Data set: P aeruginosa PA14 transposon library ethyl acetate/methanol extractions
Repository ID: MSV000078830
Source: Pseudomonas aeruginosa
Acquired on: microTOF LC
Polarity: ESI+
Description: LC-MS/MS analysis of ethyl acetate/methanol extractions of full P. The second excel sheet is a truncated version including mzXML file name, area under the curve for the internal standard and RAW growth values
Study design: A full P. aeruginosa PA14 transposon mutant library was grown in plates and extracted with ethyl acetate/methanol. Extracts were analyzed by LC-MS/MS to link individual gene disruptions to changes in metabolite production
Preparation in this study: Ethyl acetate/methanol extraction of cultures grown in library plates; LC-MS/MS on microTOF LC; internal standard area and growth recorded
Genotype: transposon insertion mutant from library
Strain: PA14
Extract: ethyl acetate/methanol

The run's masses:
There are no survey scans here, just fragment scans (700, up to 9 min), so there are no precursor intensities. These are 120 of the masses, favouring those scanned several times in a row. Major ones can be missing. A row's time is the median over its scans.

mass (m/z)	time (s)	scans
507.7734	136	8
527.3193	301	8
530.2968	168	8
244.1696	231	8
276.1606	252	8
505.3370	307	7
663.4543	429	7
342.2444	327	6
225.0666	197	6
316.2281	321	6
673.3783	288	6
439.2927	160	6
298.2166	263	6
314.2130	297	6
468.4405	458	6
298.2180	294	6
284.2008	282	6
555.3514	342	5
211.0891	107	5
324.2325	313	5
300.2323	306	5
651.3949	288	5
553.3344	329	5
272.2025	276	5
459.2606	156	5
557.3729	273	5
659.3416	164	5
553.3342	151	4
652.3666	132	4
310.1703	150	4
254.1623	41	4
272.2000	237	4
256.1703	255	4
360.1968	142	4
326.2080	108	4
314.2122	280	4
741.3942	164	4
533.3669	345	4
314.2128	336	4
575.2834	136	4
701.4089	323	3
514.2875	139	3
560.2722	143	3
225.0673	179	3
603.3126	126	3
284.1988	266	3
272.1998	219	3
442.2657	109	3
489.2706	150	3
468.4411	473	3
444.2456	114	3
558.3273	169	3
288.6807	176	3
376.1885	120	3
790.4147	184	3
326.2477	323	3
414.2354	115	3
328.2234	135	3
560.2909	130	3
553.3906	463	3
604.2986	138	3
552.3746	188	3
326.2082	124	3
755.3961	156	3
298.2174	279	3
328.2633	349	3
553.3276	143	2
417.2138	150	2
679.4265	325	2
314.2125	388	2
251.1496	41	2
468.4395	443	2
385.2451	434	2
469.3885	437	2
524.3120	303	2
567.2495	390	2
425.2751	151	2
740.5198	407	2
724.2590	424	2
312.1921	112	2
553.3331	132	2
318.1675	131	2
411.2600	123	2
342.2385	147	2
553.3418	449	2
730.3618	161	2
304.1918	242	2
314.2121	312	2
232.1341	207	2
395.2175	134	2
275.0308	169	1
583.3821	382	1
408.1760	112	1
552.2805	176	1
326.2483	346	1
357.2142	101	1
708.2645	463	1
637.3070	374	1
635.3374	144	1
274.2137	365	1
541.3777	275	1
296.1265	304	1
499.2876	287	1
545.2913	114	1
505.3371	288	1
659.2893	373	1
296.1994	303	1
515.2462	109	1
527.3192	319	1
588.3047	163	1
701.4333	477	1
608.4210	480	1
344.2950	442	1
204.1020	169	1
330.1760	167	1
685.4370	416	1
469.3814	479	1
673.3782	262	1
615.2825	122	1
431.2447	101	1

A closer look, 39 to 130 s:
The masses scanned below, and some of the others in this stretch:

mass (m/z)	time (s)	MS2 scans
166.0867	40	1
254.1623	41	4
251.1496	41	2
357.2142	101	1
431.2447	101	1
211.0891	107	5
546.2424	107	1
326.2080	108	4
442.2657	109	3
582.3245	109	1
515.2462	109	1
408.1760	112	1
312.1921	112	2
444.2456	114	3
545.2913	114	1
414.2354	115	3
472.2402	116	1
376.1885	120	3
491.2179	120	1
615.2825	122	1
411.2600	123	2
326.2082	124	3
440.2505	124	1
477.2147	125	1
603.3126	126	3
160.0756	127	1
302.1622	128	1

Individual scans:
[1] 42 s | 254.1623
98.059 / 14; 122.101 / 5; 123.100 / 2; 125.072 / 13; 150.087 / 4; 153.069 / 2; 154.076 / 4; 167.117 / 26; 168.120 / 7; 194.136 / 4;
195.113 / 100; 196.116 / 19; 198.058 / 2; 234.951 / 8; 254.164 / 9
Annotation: [M+H]+ of C11H19N5O2; a weak lead is Verpacamide A, NC(N)=NCCCC1NC(=O)C2CCCN2C1=O or something close to it. (p = 0.66). Likely class: Carboxylic acids and derivatives.
Fragment ions:
- 98.059 = C5H8NO+
- 125.072 = C6H9N2O+
- 167.117 = C9H15N2O+ loss of C2H5N3O
- 195.113 = C10H15N2O2+ loss of CH5N3
- 254.164 = precursor

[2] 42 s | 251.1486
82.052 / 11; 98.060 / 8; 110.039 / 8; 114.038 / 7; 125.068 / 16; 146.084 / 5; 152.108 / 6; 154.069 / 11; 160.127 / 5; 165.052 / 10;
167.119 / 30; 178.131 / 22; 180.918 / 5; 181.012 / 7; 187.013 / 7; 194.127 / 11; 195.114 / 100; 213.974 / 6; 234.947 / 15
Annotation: Likely formula C12H18N4O2 ([M+H]+, ion C12H19N4O2+). This scan alone may not settle the call. (p = 0.73).
Structure candidates for C12H18N4O2 [M+H]+, most likely first:
- Cyclo(histidyl-leucyl), CC(C)CC1NC(=O)C(Cc2cnc[nH]2)NC1=O: 0.30
- not listed: 0.70
Fragment ions:
- 98.060 = C5H8NO+
- 152.108 = C9H14NO+ loss of C3H5N3O
- 167.119 = C9H15N2O+ loss of C3H4N2O
- 194.127 = C10H16N3O+ loss of C2H3NO
- 195.114 = C10H15N2O2+ loss of C2H4N2

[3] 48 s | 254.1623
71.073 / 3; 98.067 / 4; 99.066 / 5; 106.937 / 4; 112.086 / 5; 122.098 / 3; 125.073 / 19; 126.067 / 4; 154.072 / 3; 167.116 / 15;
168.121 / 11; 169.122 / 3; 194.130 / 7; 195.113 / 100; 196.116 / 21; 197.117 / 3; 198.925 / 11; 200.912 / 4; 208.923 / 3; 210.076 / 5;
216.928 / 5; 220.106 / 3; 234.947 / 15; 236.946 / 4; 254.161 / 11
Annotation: [M+H]+ of C11H19N5O2; a weak lead is Verpacamide A, NC(N)=NCCCC1NC(=O)C2CCCN2C1=O or something close to it. (p = 0.64).
Fragment ions:
- 112.086 = C5H10N3+
- 125.073 = C6H9N2O+
- 194.130 = C10H16N3O+ loss of CH4N2O
- 195.113 = C10H15N2O2+ loss of CH5N3
- 254.161 = precursor

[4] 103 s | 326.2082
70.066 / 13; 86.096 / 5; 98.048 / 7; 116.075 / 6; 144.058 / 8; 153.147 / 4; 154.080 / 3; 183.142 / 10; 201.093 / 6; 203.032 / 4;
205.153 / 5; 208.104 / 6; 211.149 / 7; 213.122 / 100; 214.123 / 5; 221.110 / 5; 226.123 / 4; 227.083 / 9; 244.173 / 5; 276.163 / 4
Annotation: [M+H]+ of C16H27N3O4; a weak lead is Ile-Pro-Pro, CCC(C)C(N)C(=O)N1CCCC1C(=O)N1CCCC1C(=O)O or something close to it. (p = 0.50).
Structure candidates for C16H27N3O4 [M+H]+, most likely first:
- Ile-Pro-Pro, CCC(C)C(N)C(=O)N1CCCC1C(=O)N1CCCC1C(=O)O: 0.36
- Leu-Pro-Pro, CC(C)CC(N)C(=O)N1CCCC1C(=O)N1CCCC1C(=O)O: 0.21
- not listed: 0.43
Fragment ions:
- 70.066 = C4H8N+
- 86.096 = C5H12N+
- 201.093 = C13H13O2+
- 205.153 = C9H21N2O3+
- 213.122 = C10H17N2O3+
- 226.123 = C15H16NO+

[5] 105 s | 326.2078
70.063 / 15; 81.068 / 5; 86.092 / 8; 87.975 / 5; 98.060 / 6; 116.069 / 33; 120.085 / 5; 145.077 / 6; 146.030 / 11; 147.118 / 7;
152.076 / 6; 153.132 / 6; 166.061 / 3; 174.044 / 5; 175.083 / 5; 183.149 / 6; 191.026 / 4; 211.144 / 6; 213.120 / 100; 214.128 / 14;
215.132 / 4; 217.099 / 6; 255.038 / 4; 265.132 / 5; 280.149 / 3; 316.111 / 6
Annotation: Likely formula C16H27N3O4 ([M+H]+, ion C16H28N3O4+). Some main peaks are unassigned, so the spectrum may be mixed.

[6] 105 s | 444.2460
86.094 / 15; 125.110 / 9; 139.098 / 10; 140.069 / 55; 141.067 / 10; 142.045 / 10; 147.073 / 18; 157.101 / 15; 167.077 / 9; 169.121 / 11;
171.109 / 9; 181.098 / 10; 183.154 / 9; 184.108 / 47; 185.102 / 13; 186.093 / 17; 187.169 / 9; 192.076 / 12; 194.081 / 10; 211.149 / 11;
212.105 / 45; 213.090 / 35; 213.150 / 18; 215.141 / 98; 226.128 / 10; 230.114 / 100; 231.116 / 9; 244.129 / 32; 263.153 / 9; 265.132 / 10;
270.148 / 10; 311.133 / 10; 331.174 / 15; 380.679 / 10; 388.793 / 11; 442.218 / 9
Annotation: Likely formula C19H33N5O7 ([M+H]+, ion C19H34N5O7+). This scan alone may not settle the call. (p = 0.83).
Fragment ions:
- 139.098 = C6H11N4+
- 141.067 = C6H9N2O2+
- 157.101 = C12H13+
- 181.098 = C9H13N2O2+
- 184.108 = C8H14N3O2+
- 185.102 = C7H13N4O2+
- 186.093 = C12H12NO+
- 187.169 = C11H23O2+
- 192.076 = C9H10N3O2+
- 194.081 = C10H12NO3+
- 211.149 = C16H19+
- 213.090 = C14H13O2+
- 213.150 = C12H21O3+
- 230.114 = C9H16N3O4+
- 244.129 = C10H18N3O4+
- 311.133 = C13H19N4O5+

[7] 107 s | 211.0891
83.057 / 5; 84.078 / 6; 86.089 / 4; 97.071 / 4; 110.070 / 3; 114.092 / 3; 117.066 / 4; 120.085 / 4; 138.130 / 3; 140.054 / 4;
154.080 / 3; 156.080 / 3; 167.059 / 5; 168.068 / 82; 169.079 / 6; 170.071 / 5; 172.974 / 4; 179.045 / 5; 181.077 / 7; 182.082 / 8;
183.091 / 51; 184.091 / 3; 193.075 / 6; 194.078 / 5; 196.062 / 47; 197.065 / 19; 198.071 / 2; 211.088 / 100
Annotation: [M+H]+ of C13H10N2O, probably Pyocyanin, C[n+]1c2ccccc2nc2c([O-])cccc21. (p = 0.87).
Structure candidates for C13H10N2O [M+H]+, most likely first:
- Pyocyanin, C[n+]1c2ccccc2nc2c([O-])cccc21: 0.87
- not listed: 0.13
Fragment ions:
- 167.059 = C11H7N2+ loss of C2H4O
- 181.077 = C12H9N2+ loss of CH2O
- 183.091 = C12H11N2+ loss of CO
- 193.075 = C13H9N2+ loss of H2O
- 211.088 = precursor

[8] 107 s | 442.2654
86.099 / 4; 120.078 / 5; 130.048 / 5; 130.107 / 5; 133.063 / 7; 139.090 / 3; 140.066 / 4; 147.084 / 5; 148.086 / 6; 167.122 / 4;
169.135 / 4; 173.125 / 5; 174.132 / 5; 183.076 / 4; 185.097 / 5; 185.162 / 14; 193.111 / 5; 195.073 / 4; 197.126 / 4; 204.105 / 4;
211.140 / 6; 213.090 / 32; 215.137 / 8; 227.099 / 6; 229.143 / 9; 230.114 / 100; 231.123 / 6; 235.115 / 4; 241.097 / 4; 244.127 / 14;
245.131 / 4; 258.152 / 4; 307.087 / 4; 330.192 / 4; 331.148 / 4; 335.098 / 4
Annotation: Tentative composition C20H36N5O6+. This scan alone may not settle the call. (p = 0.85).
Structure candidates for C20H35N5O6 [M+H]+, most likely first:
- CCC(C)C(N)C(=O)NC(C(=O)N1CCCC1C(=O)NC(CC(N)=O)C(=O)O)C(C)C (in silico): 0.07
- CC(C)CC(N)C(=O)NC(C(=O)N1CCCC1C(=O)NC(CC(N)=O)C(=O)O)C(C)C (in silico): 0.03
- not listed: 0.90
Fragment ions:
- 148.086 = C8H10N3+
- 183.076 = C8H11N2O3+
- 185.097 = C13H13O+
- 211.140 = C6H19N4O4+
- 227.099 = C5H15N4O6+
- 230.114 = C9H16N3O4+

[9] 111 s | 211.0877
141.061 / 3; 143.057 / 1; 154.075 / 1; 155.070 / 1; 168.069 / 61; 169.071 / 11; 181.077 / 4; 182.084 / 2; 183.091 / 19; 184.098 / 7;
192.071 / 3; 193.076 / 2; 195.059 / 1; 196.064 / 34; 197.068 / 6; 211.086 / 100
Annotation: [M+H]+ of C13H10N2O, probably Pyocyanin, C[n+]1c2ccccc2nc2c([O-])cccc21. (p = 0.89).
Structure candidates for C13H10N2O [M+H]+, most likely first:
- Pyocyanin, C[n+]1c2ccccc2nc2c([O-])cccc21: 0.89
- not listed: 0.11
Fragment ions:
- 181.077 = C12H9N2+ loss of CH2O
- 183.091 = C12H11N2+ loss of CO
- 211.086 = precursor

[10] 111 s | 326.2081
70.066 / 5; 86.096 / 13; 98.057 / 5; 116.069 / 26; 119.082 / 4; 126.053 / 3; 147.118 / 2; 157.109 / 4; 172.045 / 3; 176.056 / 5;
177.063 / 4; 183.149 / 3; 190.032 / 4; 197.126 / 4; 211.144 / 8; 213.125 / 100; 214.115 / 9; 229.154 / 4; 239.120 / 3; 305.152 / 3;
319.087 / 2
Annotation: Tentative composition C16H28N3O4+. This scan alone may not settle the call. (p = 0.64).
Structure candidates for C16H27N3O4 [M+H]+, most likely first:
- Ile-Pro-Pro, CCC(C)C(N)C(=O)N1CCCC1C(=O)N1CCCC1C(=O)O: 0.18
- Leu-Pro-Pro, CC(C)CC(N)C(=O)N1CCCC1C(=O)N1CCCC1C(=O)O: 0.17
- not listed: 0.65
Fragment ions:
- 70.066 = C4H8N+
- 86.096 = C5H12N+
- 116.069 = C5H10NO2+
- 211.144 = C11H19N2O2+

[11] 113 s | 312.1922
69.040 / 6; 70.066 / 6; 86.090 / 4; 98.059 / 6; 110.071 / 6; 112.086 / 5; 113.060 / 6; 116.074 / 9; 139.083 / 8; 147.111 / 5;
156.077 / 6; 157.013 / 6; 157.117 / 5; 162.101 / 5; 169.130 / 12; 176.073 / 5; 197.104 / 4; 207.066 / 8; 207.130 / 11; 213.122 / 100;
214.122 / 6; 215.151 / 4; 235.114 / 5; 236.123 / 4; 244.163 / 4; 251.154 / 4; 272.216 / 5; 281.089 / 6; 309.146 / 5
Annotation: [M+H]+ of C15H25N3O4; a weak lead is Val-pro-pro, CC(C)C(N)C(=O)N1CCCC1C(=O)N1CCCC1C(=O)O or something close to it. (p = 0.60).
Fragment ions:
- 70.066 = C4H8N+
- 98.059 = C5H8NO+
- 110.071 = C5H8N3+
- 112.086 = C5H10N3+
- 113.060 = C6H9O2+
- 156.077 = C6H10N3O2+
- 162.101 = C9H12N3+
- 213.122 = C10H17N2O3+ loss of C5H9NO
- 214.122 = C14H16NO+
- 244.163 = C11H22N3O3+ loss of C4H4O

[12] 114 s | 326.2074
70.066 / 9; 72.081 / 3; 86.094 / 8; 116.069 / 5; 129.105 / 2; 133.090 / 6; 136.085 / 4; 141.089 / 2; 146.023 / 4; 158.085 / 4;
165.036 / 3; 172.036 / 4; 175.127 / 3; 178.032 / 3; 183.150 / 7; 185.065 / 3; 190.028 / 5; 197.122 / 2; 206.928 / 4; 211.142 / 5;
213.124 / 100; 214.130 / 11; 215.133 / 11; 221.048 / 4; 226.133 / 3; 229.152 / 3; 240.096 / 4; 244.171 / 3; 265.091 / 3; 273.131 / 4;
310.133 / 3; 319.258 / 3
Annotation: [M+H]+ of C16H27N3O4; a weak lead is Ile-Pro-Pro, CCC(C)C(N)C(=O)N1CCCC1C(=O)N1CCCC1C(=O)O or something close to it. (p = 0.51). Likely class: Polypeptides.
Structure candidates for C16H27N3O4 [M+H]+, most likely first:
- Ile-Pro-Pro, CCC(C)C(N)C(=O)N1CCCC1C(=O)N1CCCC1C(=O)O: 0.34
- Leu-Pro-Pro, CC(C)CC(N)C(=O)N1CCCC1C(=O)N1CCCC1C(=O)O: 0.30
- not listed: 0.36
Fragment ions:
- 70.066 = C4H8N+
- 116.069 = C5H10NO2+
- 183.150 = C10H19N2O+
- 211.142 = C11H19N2O2+
- 213.124 = C10H17N2O3+

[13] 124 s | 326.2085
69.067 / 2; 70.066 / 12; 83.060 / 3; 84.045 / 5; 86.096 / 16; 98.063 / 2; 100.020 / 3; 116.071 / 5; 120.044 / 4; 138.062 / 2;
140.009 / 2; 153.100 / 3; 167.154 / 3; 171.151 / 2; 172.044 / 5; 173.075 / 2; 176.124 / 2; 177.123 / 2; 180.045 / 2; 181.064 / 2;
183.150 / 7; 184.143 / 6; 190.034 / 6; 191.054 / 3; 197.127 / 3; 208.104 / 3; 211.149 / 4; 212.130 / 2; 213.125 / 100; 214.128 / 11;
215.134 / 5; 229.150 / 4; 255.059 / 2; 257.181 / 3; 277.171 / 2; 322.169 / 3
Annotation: [M+H]+ of C16H27N3O4; a weak lead is Ile-Pro-Pro, CCC(C)C(N)C(=O)N1CCCC1C(=O)N1CCCC1C(=O)O or something close to it. (p = 0.50).
Structure candidates for C16H27N3O4 [M+H]+, most likely first:
- Ile-Pro-Pro, CCC(C)C(N)C(=O)N1CCCC1C(=O)N1CCCC1C(=O)O: 0.32
- Leu-Pro-Pro, CC(C)CC(N)C(=O)N1CCCC1C(=O)N1CCCC1C(=O)O: 0.26
- not listed: 0.42
Fragment ions:
- 70.066 = C4H8N+
- 84.045 = C4H6NO+
- 86.096 = C5H12N+
- 116.071 = C5H10NO2+
- 183.150 = C10H19N2O+
- 184.143 = C9H18N3O+

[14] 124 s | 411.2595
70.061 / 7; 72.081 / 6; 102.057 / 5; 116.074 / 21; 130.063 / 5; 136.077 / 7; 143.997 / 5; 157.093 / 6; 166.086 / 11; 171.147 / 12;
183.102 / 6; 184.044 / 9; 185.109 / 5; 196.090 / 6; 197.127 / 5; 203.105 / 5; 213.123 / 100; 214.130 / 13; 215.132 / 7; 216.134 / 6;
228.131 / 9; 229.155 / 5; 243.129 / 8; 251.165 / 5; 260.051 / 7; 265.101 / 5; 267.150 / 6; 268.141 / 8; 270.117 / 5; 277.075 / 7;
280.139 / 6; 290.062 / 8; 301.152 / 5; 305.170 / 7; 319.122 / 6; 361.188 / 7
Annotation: [M+H]+ of C20H34N4O5; a weak lead is CC(C)C(N)C(=O)NC(C(=O)N1CCCC1C(=O)N1CCCC1C(=O)O)C(C)C or something close to it. (p = 0.68).
Fragment ions:
- 72.081 = C4H10N+
- 136.077 = C8H10NO+
- 166.086 = C9H12NO2+
- 171.147 = C9H19N2O+
- 183.102 = C10H15O3+
- 185.109 = C12H13N2+
- 197.127 = C10H17N2O2+
- 213.123 = C10H17N2O3+
- 216.134 = C9H18N3O3+
- 229.155 = C11H21N2O3+
- 251.165 = C15H23O3+
- 267.150 = C17H19N2O+

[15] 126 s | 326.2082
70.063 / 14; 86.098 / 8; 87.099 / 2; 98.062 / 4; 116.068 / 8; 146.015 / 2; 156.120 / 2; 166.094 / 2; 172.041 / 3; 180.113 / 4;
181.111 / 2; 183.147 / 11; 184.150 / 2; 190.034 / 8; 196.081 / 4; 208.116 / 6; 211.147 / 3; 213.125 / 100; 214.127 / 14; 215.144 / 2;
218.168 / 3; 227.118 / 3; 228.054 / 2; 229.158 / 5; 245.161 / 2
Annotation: [M+H]+ of C16H27N3O4; a weak lead is Ile-Pro-Pro, CCC(C)C(N)C(=O)N1CCCC1C(=O)N1CCCC1C(=O)O or something close to it. (p = 0.51). Likely class: Polypeptides.
Structure candidates for C16H27N3O4 [M+H]+, most likely first:
- Ile-Pro-Pro, CCC(C)C(N)C(=O)N1CCCC1C(=O)N1CCCC1C(=O)O: 0.34
- Leu-Pro-Pro, CC(C)CC(N)C(=O)N1CCCC1C(=O)N1CCCC1C(=O)O: 0.30
- not listed: 0.36
Fragment ions:
- 70.063 = C4H8N+
- 180.113 = C9H14N3O+
- 183.147 = C10H19N2O+
- 213.125 = C10H17N2O3+

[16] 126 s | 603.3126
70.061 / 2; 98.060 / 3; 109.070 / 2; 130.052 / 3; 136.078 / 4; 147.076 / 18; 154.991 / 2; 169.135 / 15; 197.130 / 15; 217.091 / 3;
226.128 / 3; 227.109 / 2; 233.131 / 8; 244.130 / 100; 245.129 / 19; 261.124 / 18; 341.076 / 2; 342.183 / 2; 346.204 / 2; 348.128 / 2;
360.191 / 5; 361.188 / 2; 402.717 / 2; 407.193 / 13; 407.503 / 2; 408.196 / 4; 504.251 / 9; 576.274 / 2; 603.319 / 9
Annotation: Likely CC(C)C(N)C(=O)N1CCCC1C(=O)NC(Cc1ccc(O)cc1)C(=O)N1CCCC1C(=O)NC(CCC(N)=O)C(=O)O or a close isomer (C29H42N6O8, [M+H]+). (p = 0.73).
Fragment ions:
- 147.076 = C5H11N2O3+
- 169.135 = C9H17N2O+
- 197.130 = C10H17N2O2+
- 233.131 = C18H17+
- 244.130 = C10H18N3O4+
- 245.129 = C14H17N2O2+
- 261.124 = C14H17N2O3+
- 504.251 = C24H34N5O7+ loss of C5H9NO
- 603.319 = precursor

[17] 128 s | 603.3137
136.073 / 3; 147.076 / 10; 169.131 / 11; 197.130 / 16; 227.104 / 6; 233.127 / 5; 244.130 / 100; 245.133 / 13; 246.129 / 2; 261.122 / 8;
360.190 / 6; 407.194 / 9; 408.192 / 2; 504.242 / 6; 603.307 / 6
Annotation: Likely CC(C)C(N)C(=O)N1CCCC1C(=O)NC(Cc1ccc(O)cc1)C(=O)N1CCCC1C(=O)NC(CCC(N)=O)C(=O)O or a close isomer (C29H42N6O8, [M+H]+). (p = 0.78).
Fragment ions:
- 147.076 = C5H11N2O3+
- 197.130 = C10H17N2O2+
- 244.130 = C10H18N3O4+
- 504.242 = C24H34N5O7+ loss of C5H9NO
- 603.307 = precursor

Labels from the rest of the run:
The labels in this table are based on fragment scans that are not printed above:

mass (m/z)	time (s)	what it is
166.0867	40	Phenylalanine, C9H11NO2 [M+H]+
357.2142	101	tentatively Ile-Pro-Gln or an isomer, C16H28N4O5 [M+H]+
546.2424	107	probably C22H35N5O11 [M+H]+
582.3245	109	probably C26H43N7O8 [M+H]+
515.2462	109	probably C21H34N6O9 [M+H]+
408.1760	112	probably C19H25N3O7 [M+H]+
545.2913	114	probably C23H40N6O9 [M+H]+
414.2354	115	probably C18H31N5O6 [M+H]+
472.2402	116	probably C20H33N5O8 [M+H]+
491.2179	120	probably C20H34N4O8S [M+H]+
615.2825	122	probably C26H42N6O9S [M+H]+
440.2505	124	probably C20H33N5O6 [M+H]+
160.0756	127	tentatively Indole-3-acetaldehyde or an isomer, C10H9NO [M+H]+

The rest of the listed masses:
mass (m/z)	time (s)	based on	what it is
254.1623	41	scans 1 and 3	tentatively Verpacamide A or an isomer, C11H19N5O2 [M+H]+
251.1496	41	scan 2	probably C12H18N4O2 [M+H]+
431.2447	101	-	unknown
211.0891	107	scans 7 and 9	likely Pyocyanin, C13H10N2O [M+H]+
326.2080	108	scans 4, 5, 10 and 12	tentatively Ile-Pro-Pro or an isomer, C16H27N3O4 [M+H]+
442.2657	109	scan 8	tentatively C20H36N5O6+
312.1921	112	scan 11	tentatively Val-pro-pro or an isomer, C15H25N3O4 [M+H]+
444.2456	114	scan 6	probably C19H33N5O7 [M+H]+
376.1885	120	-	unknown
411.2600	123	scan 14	tentatively CC(C)C(N)C(=O)NC(C(=O)N1CCCC1C(=O)N1CCCC1C(=O)O)C(C)C or an isomer, C20H34N4O5 [M+H]+
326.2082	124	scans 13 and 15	tentatively Ile-Pro-Pro or an isomer, C16H27N3O4 [M+H]+
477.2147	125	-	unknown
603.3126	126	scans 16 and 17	likely CC(C)C(N)C(=O)N1CCCC1C(=O)NC(Cc1ccc(O)cc1)C(=O)N1CCCC1C(=O)NC(CCC(N)=O)C(=O)O or an isomer, C29H42N6O8 [M+H]+
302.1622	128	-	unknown